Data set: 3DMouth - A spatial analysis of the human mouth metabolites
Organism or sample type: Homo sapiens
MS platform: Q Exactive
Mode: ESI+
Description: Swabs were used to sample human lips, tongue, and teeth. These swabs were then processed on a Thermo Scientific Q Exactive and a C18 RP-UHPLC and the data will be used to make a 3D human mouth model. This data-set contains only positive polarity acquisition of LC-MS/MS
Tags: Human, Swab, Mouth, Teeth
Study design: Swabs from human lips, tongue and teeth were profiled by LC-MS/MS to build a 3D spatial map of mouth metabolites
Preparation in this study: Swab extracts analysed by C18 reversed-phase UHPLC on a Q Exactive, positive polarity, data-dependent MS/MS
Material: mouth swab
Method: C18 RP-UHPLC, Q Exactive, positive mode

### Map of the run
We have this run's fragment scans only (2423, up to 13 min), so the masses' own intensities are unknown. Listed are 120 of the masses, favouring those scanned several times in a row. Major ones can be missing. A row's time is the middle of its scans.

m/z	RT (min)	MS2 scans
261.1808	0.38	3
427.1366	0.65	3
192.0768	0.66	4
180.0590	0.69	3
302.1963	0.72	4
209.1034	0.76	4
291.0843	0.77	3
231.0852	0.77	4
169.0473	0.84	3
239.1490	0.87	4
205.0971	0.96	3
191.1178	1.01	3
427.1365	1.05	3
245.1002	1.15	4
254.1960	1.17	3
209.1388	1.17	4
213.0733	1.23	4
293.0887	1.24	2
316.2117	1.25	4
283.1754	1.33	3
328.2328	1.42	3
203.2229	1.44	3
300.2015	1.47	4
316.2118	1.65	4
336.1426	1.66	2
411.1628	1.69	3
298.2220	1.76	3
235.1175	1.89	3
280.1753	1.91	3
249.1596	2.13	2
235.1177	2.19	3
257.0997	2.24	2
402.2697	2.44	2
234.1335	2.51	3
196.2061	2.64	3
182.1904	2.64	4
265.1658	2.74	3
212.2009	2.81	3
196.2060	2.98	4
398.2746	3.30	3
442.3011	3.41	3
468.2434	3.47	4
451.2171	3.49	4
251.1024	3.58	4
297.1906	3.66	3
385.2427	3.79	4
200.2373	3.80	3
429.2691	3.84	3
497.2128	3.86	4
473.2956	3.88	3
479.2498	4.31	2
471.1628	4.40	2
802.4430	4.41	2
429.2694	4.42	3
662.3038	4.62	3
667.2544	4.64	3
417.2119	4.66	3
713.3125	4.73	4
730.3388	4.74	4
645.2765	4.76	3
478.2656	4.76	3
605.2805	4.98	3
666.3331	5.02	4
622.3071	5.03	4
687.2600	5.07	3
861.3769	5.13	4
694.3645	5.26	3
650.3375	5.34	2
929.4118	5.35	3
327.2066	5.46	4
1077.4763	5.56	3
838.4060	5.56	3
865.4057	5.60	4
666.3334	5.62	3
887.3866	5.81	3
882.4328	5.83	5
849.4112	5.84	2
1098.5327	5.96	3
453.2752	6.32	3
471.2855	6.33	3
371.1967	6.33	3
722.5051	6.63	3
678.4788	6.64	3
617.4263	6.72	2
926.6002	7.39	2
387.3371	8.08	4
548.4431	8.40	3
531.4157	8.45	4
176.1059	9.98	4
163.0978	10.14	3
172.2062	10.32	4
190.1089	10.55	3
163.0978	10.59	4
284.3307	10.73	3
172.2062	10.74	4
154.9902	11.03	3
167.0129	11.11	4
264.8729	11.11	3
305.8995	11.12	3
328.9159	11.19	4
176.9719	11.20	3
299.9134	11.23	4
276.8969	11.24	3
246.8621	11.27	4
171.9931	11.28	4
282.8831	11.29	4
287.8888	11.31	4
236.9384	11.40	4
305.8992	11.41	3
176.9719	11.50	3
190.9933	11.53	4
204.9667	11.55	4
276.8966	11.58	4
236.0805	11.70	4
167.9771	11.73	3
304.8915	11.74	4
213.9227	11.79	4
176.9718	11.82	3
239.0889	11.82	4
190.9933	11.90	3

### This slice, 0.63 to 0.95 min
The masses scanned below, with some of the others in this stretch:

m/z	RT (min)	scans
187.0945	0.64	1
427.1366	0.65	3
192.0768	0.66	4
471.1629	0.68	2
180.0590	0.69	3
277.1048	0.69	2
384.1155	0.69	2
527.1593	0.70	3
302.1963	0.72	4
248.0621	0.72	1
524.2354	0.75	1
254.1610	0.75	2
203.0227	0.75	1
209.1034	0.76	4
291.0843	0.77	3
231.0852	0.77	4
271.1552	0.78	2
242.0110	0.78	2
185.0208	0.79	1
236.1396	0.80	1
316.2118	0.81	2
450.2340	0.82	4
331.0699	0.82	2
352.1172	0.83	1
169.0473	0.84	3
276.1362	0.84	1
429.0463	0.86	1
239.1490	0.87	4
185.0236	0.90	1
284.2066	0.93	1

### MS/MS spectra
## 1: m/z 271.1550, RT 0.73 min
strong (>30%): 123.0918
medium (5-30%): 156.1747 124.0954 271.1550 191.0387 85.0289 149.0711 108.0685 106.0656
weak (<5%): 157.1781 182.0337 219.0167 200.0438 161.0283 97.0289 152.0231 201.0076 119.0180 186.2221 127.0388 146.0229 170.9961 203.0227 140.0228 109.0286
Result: Tentative composition C15H19N4O+. Estimated probability 0.67.
Fragment ions: 271.1550 precursor; 149.0711 C8H9N2O+; 123.0918 C7H11N2+; 106.0656 C7H8N+
Chance of each structure for C15H18N4O [M+H]+: 1,3-bis(5-amino-2-methylphenyl)urea, Cc1ccc(N)cc1NC(=O)Nc1cc(N)ccc1C (16%); 1,3-bis(3-amino-4-methylphenyl)urea, Cc1ccc(NC(=O)Nc2ccc(C)c(N)c2)cc1N (6%); none of these (78%)

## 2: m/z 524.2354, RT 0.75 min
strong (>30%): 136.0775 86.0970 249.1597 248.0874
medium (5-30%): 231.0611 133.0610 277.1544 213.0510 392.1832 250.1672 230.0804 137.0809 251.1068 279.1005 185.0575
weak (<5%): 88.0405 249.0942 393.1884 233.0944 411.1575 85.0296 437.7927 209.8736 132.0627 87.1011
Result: Composition C23H34N5O9+; not identified further. Estimated probability 1.00. Likely class: Polypeptides.
Fragment ions: 392.1832 C19H26N3O6+; 277.1544 C15H21N2O3+; 251.1068 C17H15O2+; 249.1597 C14H21N2O2+; 248.0874 C8H14N3O6+; 231.0611 C8H11N2O6+; 213.0510 C8H9N2O5+; 185.0575 C7H9N2O4+; 133.0610 C4H9N2O3+; 86.0970 C5H12N+

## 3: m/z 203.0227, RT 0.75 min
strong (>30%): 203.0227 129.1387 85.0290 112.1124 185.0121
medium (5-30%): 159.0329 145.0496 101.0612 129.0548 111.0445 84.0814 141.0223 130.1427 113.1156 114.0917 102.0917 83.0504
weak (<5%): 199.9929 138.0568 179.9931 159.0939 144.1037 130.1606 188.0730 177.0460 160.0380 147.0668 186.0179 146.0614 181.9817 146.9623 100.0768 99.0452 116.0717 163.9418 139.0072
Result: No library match. No formula scored well. Precursor loses H2O to 185.0121, CO2 to 159.0329. Fragments with one fitting formula: 85.0290 C4H5O2+, 83.0504 C5H7O+.

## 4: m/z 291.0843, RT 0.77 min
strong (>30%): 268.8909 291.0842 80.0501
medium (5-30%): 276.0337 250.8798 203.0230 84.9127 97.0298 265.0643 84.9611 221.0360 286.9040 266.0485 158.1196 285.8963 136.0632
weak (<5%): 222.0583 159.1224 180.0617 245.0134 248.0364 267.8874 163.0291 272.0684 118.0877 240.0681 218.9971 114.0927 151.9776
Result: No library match. No formula scored well. Fragments with one fitting formula: 97.0298 C5H5O2+, 80.0501 C5H6N+.

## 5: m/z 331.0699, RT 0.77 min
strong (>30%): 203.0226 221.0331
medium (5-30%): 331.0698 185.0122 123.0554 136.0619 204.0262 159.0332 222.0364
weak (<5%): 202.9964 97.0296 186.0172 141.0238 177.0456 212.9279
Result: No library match. Tentative formulas, best first: C12H16N2O7P+ 0.44; C11H15N4O6S+ 0.12. Precursor loses C6H10O4 to 185.0122.

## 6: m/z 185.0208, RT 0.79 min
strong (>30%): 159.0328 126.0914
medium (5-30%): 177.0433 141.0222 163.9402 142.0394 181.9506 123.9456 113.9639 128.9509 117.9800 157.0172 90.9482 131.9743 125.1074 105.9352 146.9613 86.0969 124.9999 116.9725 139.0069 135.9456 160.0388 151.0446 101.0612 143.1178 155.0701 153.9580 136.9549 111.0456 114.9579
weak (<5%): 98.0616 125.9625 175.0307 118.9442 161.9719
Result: Likely iron adduct ion: FeC3H12N3ONa+. Estimated probability 0.94.

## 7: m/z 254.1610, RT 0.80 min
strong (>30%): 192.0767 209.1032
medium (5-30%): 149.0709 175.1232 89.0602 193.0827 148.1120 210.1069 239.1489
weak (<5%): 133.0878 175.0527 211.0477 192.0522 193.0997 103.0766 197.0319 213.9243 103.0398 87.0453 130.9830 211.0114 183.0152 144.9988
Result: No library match. No formula scored well. Precursor loses C2H7N to 209.1032. Fragments with one fitting formula: 89.0602 C4H9O2+.

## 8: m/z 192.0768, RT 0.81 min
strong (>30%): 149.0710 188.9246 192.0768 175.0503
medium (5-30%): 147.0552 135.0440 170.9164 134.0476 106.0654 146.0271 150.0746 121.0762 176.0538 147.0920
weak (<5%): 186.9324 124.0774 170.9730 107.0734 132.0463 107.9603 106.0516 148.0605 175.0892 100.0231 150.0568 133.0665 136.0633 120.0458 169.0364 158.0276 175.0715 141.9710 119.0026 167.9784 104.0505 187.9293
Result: C9H10N3O2+; most likely C9H9N3O2 as [M+H]+. No structure assigned. Estimated probability 0.90.
Fragment ions: 192.0768 precursor; 175.0503 C9H7N2O2+ (NH3 lost); 149.0710 C8H9N2O+ (HNCO lost); 147.0552 C8H7N2O+ (CH3NO lost); 135.0440 C8H7O2+ (CH3N3 lost); 124.0774 C7H10NO+ (C2N2O lost); 121.0762 C7H9N2+ (C2HNO2 lost); 106.0654 C7H8N+ (C2H2N2O2 lost)

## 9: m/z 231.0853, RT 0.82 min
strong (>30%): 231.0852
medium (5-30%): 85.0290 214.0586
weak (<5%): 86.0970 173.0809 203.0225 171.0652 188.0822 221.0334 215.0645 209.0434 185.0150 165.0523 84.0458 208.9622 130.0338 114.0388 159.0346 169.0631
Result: C9H12N4NaO2+; most likely C9H12N4O2 as [M+Na]+. No structure assigned. This scan alone may not settle the call. Estimated probability 0.72.
Fragment ions: 231.0852 precursor; 214.0586 C9H9N3NaO2+ (NH3 lost); 171.0652 C7H8N4Na+ (C2H4O2 lost); 85.0290 C4H5O2+; 84.0458 C4H6NO+

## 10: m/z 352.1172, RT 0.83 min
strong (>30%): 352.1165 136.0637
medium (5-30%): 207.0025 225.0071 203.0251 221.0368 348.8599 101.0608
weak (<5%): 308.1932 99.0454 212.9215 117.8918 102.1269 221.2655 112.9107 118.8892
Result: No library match. No formula scored well. Fragments with one fitting formula: 102.1269 C6H16N+, 101.0608 C5H9O2+, 99.0454 C5H7O2+.

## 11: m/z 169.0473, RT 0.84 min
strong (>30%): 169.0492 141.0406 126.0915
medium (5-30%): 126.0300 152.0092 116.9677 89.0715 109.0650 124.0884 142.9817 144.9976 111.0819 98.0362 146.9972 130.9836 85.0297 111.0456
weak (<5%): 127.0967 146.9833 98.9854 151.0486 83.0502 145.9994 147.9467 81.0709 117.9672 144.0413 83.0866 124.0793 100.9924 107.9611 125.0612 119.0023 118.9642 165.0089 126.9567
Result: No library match. No formula scored well. Fragments with one fitting formula: 89.0715 C3H9N2O+, 85.0297 C4H5O2+.

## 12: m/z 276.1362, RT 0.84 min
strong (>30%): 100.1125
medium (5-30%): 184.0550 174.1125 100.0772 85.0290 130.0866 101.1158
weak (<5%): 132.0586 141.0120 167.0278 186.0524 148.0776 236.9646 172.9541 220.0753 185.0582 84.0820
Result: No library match. Tentative formulas, best first: C12H23NO4P+ 0.46. Fragments with one fitting formula: 100.1125 C6H14N+, 100.0772 C5H10NO+, 85.0290 C4H5O2+.

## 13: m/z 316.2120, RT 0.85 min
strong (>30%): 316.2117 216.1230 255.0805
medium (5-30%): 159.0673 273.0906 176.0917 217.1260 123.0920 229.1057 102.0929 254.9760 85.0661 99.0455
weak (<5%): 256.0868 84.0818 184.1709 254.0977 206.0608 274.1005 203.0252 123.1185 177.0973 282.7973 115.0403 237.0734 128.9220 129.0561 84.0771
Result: C16H30NO5+; most likely C16H29NO5 as [M+H]+. No structure assigned. Estimated probability 0.80.
Fragment ions: 316.2117 precursor; 216.1230 C10H18NO4+; 176.0917 C7H14NO4+; 102.0929 C5H12NO+; 99.0455 C5H7O2+; 85.0661 C5H9O+
Chance of each structure for C16H29NO5 [M+H]+: COC(=O)CCC(=O)OCCN1C(C)(C)CC(O)CC1(C)C (11%); C=C(CC(=O)OC)OOCCN1C(C)(C)CC(O)CC1(C)C (7%); none of these (82%)

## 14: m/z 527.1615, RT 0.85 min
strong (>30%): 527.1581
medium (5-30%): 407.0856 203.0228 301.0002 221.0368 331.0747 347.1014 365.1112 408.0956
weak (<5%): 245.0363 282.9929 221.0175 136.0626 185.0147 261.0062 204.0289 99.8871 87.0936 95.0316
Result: [M+Na]+ of C18H32O16; a weak lead is Melezitose, OCC1OC(OC2C(O)C(CO)OC2(CO)OC2OC(CO)C(O)C(O)C2O)C(O)C(O)C1O or something close to it. Estimated probability 0.50.
Fragment ions: 527.1581 precursor; 407.0856 C15H19O13+; 365.1112 C14H21O11+

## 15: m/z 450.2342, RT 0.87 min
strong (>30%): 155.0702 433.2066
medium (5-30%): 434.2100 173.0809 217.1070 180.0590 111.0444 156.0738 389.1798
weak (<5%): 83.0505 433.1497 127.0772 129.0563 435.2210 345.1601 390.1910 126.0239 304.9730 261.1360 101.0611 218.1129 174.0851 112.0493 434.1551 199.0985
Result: Likely 1,4,7,14,17,20-hexaoxacyclohexacosane-8,13,21,26-tetrone, O=C1CCCCC(=O)OCCOCCOC(=O)CCCCC(=O)OCCOCCO1 (C20H32O10, [M+NH4]+). Estimated probability 0.73. Likely class: Carboxylic acids and derivatives.
Fragment ions: 433.2066 C20H33O10+ (NH3 lost); 389.1798 C18H29O9+ (C2H7NO lost); 111.0444 C6H7O2+; 83.0505 C5H7O+
Chance of each structure for C20H32O10 [M+NH4]+: 1,4,7,14,17,20-hexaoxacyclohexacosane-8,13,21,26-tetrone, O=C1CCCCC(=O)OCCOCCOC(=O)CCCCC(=O)OCCOCCO1 (73%); none of these (27%)

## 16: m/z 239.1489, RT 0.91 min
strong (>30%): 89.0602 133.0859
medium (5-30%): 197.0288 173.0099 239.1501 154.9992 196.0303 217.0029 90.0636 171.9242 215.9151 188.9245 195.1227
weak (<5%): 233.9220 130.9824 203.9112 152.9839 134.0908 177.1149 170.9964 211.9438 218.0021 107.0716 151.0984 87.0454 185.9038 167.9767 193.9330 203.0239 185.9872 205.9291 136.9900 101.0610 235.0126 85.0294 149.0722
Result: [M+H]+ of C10H22O6; a weak lead is pentaethylene glycol, OCCOCCOCCOCCOCCO or something close to it. Estimated probability 0.58. Likely class: Organooxygen compounds.
Fragment ions: 239.1501 precursor; 195.1227 C8H19O5+ (C2H4O lost); 89.0602 C4H9O2+
Chance of each structure for C10H22O6 [M+H]+: pentaethylene glycol, OCCOCCOCCOCCOCCO (43%); none of these (57%)

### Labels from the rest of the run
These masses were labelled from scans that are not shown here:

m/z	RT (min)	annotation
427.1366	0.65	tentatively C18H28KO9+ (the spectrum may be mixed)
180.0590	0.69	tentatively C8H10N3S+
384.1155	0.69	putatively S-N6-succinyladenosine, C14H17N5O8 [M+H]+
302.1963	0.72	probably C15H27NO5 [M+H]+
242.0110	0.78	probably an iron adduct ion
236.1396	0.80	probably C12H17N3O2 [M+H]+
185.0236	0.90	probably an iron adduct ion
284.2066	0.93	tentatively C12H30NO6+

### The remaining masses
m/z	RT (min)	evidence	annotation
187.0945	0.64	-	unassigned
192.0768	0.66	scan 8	probably C9H9N3O2 [M+H]+
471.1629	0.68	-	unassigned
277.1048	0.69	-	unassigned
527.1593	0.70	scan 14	tentatively Melezitose or an isomer, C18H32O16 [M+Na]+
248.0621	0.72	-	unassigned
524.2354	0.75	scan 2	C23H34N5O9+
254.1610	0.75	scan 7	unassigned
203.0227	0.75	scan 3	unassigned
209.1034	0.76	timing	probably [M+H]+ of the molecule that gives 231.0852 (C9H12N4O2)
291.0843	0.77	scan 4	unassigned
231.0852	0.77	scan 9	probably C9H12N4O2 [M+Na]+
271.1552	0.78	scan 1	tentatively C15H19N4O+
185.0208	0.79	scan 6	probably an iron adduct ion
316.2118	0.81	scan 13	probably C16H29NO5 [M+H]+
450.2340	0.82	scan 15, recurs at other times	likely 1,4,7,14,17,20-hexaoxacyclohexacosane-8,13,21,26-tetrone, C20H32O10 [M+NH4]+, usually a lab contaminant (perhaps background, or a peak's tail)
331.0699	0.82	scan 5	unassigned
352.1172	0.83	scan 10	unassigned
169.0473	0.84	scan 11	unassigned
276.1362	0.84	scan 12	unassigned
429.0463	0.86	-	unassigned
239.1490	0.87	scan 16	tentatively pentaethylene glycol or an isomer, C10H22O6 [M+H]+, usually a lab contaminant

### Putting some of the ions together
- At 0.77 min, 2 masses probably come from one molecule, C9H12N4O2: 231.0852 [M+Na]+ and 209.1034 [M+H]+.